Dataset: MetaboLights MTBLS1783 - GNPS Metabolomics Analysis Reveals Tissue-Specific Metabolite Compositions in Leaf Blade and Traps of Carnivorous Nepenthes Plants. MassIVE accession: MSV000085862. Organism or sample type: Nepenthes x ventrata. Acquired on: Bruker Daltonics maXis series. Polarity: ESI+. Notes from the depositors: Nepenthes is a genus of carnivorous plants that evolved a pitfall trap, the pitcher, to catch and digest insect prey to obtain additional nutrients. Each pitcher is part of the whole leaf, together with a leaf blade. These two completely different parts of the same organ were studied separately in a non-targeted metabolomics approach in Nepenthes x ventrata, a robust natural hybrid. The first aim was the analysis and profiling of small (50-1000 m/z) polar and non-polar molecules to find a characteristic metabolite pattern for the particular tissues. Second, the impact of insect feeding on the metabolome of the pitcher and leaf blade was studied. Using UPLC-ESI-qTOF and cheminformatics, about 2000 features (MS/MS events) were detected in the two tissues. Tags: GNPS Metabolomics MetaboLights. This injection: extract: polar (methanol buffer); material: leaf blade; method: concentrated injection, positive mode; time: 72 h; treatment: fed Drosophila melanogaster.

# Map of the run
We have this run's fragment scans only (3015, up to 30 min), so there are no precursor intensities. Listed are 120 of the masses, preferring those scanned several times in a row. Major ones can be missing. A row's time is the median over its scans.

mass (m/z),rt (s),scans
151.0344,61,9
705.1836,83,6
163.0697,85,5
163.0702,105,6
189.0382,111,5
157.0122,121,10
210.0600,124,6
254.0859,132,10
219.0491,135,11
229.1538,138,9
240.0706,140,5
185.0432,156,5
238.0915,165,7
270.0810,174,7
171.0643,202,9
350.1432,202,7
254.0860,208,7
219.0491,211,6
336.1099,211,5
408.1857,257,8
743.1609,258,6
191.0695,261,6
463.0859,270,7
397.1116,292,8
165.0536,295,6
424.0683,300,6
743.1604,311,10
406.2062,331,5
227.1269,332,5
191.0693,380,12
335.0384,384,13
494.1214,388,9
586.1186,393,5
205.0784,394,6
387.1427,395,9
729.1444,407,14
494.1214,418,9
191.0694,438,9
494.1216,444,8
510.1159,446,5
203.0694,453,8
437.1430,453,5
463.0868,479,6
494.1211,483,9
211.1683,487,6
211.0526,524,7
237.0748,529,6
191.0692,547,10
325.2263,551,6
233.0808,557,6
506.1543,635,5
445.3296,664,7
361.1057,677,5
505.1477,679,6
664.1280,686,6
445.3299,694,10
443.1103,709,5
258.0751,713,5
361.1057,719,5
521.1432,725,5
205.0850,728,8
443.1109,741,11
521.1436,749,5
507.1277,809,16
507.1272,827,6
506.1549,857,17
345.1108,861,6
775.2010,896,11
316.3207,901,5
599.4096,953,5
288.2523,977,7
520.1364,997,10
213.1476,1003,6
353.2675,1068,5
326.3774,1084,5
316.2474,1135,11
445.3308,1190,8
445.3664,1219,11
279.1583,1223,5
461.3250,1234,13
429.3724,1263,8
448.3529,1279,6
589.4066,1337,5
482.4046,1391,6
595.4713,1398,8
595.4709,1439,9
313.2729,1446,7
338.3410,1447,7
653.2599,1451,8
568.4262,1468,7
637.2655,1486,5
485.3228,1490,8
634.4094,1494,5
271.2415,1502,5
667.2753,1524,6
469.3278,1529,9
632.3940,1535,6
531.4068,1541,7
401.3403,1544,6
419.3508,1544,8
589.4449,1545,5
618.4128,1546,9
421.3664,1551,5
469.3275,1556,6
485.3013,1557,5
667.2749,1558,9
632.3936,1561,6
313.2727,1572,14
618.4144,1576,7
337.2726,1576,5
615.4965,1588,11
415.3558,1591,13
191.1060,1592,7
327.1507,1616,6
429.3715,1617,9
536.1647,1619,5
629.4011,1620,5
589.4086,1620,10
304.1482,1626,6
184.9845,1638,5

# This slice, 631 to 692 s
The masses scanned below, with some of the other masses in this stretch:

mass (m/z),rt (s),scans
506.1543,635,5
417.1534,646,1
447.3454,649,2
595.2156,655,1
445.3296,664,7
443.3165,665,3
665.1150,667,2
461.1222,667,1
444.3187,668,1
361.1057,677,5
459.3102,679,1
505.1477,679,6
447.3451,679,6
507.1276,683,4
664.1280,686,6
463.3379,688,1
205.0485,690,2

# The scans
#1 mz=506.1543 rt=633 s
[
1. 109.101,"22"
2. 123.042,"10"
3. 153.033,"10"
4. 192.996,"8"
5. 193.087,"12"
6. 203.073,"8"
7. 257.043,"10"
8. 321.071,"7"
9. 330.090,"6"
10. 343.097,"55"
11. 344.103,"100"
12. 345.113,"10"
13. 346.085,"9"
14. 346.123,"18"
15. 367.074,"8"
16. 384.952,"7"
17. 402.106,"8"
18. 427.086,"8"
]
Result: Mass differences fit C6H10O5 to 344.103. Fragments with one fitting formula: 109.101 C8H13+. No formula scored well. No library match.

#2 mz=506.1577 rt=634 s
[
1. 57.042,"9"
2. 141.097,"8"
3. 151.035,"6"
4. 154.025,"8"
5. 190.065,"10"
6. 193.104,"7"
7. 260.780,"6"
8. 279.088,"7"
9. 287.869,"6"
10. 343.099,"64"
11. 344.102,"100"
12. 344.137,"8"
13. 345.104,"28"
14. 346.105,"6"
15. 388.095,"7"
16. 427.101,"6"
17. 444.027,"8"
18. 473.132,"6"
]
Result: Candidate ion formulas, none certain: C23H28N3O8S+, score 0.13. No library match.

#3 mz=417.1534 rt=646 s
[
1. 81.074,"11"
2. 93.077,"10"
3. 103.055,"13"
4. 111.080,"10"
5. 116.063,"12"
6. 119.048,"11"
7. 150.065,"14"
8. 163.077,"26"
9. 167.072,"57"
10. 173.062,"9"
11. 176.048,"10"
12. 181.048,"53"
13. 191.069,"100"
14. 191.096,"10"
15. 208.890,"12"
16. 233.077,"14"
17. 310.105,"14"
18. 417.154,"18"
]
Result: Fragments with one fitting formula: 111.080 C7H11O+. No formula scored well. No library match.

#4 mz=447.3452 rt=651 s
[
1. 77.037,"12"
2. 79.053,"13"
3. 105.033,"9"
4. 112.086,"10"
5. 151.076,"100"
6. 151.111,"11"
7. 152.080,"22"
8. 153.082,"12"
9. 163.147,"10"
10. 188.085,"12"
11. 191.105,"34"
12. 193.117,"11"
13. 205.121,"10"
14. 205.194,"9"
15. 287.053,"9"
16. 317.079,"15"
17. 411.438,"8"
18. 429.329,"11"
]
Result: Ion C28H47O4+, likely [M+H]+ of C28H46O4; structure open. Confidence 0.83. Class: Prenol lipids.
Possible structures for C28H46O4 [M+H]+ (probability): 13'-Carboxy-gamma-tocopherol, Cc1c(O)cc2c(c1C)OC(C)(CCCC(C)CCCC(C)CCCC(C)C(=O)O)CC2, p=29% | COc1cc(C)c2c(c1)CCC(C)(CCCC(C)CCCC(C)CCCC(C)C(=O)O)O2, p=3% | none of these, p=68%
Fragment ions: m/z 79.053 C6H7+ | m/z 105.033 C7H5O+ | m/z 151.076 C9H11O2+ | m/z 151.111 C10H15O+ | m/z 163.147 C12H19+ | m/z 205.121 C13H17O2+ | m/z 205.194 C15H25+

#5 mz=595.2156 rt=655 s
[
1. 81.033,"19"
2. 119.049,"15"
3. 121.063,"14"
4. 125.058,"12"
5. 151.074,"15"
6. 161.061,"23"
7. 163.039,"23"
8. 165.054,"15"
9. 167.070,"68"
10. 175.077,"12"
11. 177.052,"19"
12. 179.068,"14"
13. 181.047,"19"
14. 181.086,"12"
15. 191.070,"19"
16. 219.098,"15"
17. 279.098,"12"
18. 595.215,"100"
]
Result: Fragments with one fitting formula: 81.033 C5H5O+. No formula scored well. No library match.

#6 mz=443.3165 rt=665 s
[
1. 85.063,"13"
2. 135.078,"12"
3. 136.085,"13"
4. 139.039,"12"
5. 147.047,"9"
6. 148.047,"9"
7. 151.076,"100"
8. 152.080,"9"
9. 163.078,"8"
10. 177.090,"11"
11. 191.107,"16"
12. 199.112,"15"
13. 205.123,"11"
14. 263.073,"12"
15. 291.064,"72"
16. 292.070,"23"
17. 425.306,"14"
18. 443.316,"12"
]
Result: Mass differences fit H2O to 425.306. Fragments with one fitting formula: 151.076 C9H11O2+, 139.039 C7H7O3+. No formula scored well. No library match.

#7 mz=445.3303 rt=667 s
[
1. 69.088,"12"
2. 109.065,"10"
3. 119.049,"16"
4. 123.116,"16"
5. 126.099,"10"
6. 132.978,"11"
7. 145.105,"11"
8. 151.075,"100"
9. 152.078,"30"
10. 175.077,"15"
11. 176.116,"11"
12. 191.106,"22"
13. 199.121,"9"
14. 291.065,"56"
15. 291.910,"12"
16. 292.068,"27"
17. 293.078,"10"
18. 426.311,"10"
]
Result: Best ion formula, uncertain: C28H45O4+.

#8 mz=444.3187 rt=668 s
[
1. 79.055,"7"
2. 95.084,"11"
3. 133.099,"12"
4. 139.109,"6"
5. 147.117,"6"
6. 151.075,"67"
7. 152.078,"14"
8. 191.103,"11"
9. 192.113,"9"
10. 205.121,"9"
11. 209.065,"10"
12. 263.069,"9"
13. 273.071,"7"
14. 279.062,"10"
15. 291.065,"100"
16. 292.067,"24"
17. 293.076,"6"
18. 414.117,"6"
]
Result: Best ion formula, uncertain: C28H43O4+. What was isolated is the M+1 isotope of that ion.

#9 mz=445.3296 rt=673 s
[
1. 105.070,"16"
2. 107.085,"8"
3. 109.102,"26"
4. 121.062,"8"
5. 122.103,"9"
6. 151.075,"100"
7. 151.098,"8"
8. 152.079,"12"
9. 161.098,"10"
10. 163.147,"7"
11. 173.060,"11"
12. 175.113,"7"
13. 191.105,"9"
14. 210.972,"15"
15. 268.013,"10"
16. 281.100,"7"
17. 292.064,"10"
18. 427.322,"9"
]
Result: Best ion formula, uncertain: C28H45O4+. Confidence 0.89.
Fragment ions: m/z 105.070 C8H9+ | m/z 107.085 C8H11+ | m/z 109.102 C8H13+ | m/z 151.075 C9H11O2+ | m/z 163.147 C12H19+ | m/z 173.060 C11H9O2+

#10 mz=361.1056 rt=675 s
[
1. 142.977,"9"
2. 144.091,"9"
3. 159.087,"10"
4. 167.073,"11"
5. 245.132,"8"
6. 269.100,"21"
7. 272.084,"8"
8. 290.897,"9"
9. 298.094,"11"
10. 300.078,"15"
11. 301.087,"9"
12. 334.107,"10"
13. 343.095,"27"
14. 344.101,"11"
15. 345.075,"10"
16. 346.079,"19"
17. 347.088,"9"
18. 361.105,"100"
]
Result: Best ion formula, uncertain: C22H17O5+.

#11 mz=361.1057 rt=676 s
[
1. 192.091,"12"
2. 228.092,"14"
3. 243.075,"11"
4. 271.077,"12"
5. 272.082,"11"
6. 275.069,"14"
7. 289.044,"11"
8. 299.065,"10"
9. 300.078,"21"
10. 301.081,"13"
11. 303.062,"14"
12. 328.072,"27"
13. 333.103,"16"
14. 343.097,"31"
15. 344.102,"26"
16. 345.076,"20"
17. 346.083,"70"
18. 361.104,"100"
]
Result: No formula scored well. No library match.

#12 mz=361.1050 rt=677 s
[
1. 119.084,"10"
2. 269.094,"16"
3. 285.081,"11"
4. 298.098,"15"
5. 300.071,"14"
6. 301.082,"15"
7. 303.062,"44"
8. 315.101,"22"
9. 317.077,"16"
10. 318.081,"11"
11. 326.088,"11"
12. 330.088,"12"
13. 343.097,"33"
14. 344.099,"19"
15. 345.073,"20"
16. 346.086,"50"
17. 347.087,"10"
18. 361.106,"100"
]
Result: Best ion formula, uncertain: C22H17O5+.

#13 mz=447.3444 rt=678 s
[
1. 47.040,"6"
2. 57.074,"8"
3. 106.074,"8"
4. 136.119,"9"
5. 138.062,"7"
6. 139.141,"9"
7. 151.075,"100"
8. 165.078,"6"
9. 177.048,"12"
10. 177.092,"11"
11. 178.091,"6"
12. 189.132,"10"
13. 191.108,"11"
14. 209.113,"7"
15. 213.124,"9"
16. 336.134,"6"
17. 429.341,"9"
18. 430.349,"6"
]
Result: Best ion formula, uncertain: C28H47O4+. Confidence 0.81. Class: Prenol lipids.
Possible structures for C28H46O4 [M+H]+ (probability): 13'-Carboxy-gamma-tocopherol, Cc1c(O)cc2c(c1C)OC(C)(CCCC(C)CCCC(C)CCCC(C)C(=O)O)CC2, p=14% | none of these, p=86%
Fragment ions: m/z 151.075 C9H11O2+ | m/z 177.092 C11H13O2+

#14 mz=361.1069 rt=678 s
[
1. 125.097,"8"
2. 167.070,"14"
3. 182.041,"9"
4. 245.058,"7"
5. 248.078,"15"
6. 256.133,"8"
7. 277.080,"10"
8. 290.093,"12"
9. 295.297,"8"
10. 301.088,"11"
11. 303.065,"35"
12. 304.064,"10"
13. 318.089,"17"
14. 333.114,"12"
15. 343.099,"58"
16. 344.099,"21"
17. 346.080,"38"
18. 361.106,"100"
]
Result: The ion is C22H17O5+. This scan alone may not settle the call.

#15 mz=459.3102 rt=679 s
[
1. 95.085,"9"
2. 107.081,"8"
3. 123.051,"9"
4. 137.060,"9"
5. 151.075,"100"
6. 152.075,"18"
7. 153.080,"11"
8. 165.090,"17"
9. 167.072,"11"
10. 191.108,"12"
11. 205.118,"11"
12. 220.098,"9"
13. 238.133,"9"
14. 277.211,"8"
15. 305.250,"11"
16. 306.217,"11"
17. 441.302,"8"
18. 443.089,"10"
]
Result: Best ion formula, uncertain: C28H43O5+. This scan alone may not settle the call. Confidence 0.83.
Fragment ions: m/z 95.085 C7H11+ | m/z 137.060 C8H9O2+ | m/z 151.075 C9H11O2+ | m/z 165.090 C10H13O2+ | m/z 306.217 C19H30O3+•

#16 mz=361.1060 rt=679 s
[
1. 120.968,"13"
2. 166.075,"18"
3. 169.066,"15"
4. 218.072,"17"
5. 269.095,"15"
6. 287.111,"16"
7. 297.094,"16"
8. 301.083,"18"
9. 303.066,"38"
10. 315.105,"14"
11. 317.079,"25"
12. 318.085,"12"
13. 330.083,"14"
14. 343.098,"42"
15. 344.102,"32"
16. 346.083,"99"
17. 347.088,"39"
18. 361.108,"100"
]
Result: Ion C22H17O5+, likely [M+H]+ of C22H16O5; structure open.

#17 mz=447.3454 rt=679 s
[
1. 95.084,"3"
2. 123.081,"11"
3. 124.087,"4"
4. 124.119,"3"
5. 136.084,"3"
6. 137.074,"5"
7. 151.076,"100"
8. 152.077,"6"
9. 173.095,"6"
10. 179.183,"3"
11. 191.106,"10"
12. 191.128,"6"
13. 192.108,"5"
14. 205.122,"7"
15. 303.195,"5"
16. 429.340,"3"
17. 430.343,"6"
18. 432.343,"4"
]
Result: Ion C28H47O4+, likely [M+H]+ of C28H46O4; structure open. This scan alone may not settle the call. Confidence 0.74.
Possible structures for C28H46O4 [M+H]+ (probability): 13'-Carboxy-gamma-tocopherol, Cc1c(O)cc2c(c1C)OC(C)(CCCC(C)CCCC(C)CCCC(C)C(=O)O)CC2, p=13% | none of these, p=87%
Fragment ions: m/z 151.076 C9H11O2+ | m/z 173.095 C12H13O+ | m/z 191.106 C12H15O2+ | m/z 191.128 C9H19O4+ | m/z 205.122 C13H17O2+ | m/z 303.195 C19H27O3+

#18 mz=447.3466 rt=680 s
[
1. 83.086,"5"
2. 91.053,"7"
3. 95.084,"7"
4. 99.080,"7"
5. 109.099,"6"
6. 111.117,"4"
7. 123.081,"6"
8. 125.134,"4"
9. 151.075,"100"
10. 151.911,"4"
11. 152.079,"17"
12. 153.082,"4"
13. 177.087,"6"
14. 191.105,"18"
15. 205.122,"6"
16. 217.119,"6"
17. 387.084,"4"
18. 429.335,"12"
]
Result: Best ion formula, uncertain: C28H47O4+. Confidence 0.81. Class: Prenol lipids.
Possible structures for C28H46O4 [M+H]+ (probability): 13'-Carboxy-gamma-tocopherol, Cc1c(O)cc2c(c1C)OC(C)(CCCC(C)CCCC(C)CCCC(C)C(=O)O)CC2, p=15% | none of these, p=85%
Fragment ions: m/z 83.086 C6H11+ | m/z 91.053 C7H7+ | m/z 95.084 C7H11+ | m/z 99.080 C6H11O+ | m/z 111.117 C8H15+ | m/z 123.081 C8H11O+ | m/z 151.075 C9H11O2+ | m/z 191.105 C12H15O2+ | m/z 205.122 C13H17O2+ | m/z 429.335 C28H45O3+

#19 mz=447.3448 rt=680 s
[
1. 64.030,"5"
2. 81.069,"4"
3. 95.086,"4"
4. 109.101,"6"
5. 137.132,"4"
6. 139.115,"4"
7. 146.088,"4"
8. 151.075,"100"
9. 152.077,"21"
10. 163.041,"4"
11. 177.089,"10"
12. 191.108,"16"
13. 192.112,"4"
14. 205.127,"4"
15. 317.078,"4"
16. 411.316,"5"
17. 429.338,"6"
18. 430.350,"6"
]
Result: Ion C28H47O4+, likely [M+H]+ of C28H46O4; structure open. Confidence 0.80. Class: Prenol lipids.
Possible structures for C28H46O4 [M+H]+ (probability): 13'-Carboxy-gamma-tocopherol, Cc1c(O)cc2c(c1C)OC(C)(CCCC(C)CCCC(C)CCCC(C)C(=O)O)CC2, p=15% | none of these, p=85%
Fragment ions: m/z 109.101 C8H13+ | m/z 151.075 C9H11O2+

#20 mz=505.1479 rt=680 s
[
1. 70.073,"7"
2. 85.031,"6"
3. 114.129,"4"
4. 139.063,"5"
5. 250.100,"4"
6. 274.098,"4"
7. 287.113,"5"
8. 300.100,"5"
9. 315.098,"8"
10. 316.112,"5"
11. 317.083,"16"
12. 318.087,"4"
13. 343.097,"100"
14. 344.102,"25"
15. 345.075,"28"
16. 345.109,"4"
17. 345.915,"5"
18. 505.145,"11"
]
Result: Reads as metal adduct ion. Confidence 0.50.

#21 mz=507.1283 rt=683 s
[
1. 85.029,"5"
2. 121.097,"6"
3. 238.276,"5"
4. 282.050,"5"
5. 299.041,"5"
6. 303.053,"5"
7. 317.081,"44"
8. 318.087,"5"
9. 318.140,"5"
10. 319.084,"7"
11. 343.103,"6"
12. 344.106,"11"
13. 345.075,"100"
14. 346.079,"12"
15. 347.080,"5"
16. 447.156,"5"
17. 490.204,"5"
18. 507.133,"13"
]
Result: Mass differences fit C6H10O5 to 345.075. Fragments with one fitting formula: 121.097 C4H13N2O2+. No formula scored well. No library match.

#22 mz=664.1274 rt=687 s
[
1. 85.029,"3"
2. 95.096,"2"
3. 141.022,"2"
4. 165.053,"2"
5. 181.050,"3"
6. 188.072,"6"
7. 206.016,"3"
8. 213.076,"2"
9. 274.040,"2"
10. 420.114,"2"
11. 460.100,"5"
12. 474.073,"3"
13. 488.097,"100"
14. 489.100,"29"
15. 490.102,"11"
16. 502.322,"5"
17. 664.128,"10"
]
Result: Best ion formula, uncertain: C32H26NO15+. Confidence 0.67.
Fragment ions: m/z 460.100 C25H18NO8+ | m/z 488.097 C26H18NO9+ | m/z 664.128 precursor

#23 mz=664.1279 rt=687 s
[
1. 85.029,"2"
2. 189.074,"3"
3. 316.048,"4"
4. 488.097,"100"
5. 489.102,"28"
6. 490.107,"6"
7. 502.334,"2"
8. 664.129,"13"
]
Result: Best ion formula, uncertain: C32H26NO15+. Confidence 0.67.
Fragment ions: m/z 488.097 C26H18NO9+ | m/z 664.129 precursor

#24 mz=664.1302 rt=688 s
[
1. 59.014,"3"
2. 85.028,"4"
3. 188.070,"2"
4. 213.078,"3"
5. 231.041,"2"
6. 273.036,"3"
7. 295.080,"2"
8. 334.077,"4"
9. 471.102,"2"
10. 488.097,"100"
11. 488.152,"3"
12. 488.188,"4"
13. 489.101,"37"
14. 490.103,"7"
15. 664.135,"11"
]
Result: Best ion formula, uncertain: C32H26NO15+. Confidence 0.67.
Fragment ions: m/z 488.097 C26H18NO9+ | m/z 664.135 precursor

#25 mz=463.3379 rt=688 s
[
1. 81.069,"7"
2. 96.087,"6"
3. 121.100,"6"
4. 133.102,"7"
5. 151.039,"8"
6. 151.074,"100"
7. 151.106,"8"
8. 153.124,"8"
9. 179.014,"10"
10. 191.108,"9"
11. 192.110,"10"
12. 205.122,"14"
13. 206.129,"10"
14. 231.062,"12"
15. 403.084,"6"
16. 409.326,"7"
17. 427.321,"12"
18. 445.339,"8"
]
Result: Fragments with one fitting formula: 121.100 C9H13+, 81.069 C6H9+. No formula scored well. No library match.

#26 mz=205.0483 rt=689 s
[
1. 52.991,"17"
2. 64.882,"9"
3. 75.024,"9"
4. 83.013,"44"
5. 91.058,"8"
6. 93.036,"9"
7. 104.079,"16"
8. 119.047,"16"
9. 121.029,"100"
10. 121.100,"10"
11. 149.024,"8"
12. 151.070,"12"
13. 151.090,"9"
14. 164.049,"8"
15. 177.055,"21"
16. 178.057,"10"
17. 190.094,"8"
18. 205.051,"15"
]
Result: Ion C11H9O4+, likely [M+H]+ of C11H8O4; structure open. Confidence 0.73.
Possible structures for C11H8O4 [M+H]+ (probability): CC(=O)c1c(O)c2ccccc2oc1=O, p=16% | none of these, p=84%
Fragment ions: m/z 83.013 C4H3O2+ | m/z 121.029 C7H5O2+ | m/z 149.024 C8H5O3+ | m/z 205.051 precursor

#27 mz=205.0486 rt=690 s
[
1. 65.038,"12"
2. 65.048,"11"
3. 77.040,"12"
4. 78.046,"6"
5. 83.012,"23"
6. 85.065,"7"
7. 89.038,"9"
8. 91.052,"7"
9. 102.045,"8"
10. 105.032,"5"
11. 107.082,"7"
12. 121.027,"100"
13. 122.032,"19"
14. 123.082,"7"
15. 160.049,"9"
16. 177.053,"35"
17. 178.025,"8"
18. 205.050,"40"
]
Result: Ion C11H9O4+, likely [M+H]+ of C11H8O4; structure open. Confidence 0.72.
Fragment ions: m/z 65.038 C5H5+ | m/z 83.012 C4H3O2+ | m/z 89.038 C7H5+ | m/z 121.027 C7H5O2+ | m/z 177.053 C10H9O3+ | m/z 205.050 precursor

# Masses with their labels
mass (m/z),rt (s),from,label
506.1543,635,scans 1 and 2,unassigned
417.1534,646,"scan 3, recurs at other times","unassigned (perhaps background, or a peak's tail)"
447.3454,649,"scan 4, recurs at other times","probably C28H46O4 [M+H]+ (perhaps background, or a peak's tail)"
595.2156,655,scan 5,unassigned
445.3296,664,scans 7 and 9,tentatively C28H45O4+
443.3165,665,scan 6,unassigned
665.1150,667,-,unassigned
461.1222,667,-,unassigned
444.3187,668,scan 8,perhaps an isotope peak of C28H43O4+
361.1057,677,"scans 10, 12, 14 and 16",probably C22H16O5 [M+H]+
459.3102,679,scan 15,tentatively C28H43O5+
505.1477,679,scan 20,probably a metal adduct ion
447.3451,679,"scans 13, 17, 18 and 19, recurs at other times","probably C28H46O4 [M+H]+ (perhaps background, or a peak's tail)"
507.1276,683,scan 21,unassigned
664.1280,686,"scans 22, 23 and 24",tentatively C32H26NO15+
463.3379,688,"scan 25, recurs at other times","unassigned (perhaps background, or a peak's tail)"
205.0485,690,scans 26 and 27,probably C11H8O4 [M+H]+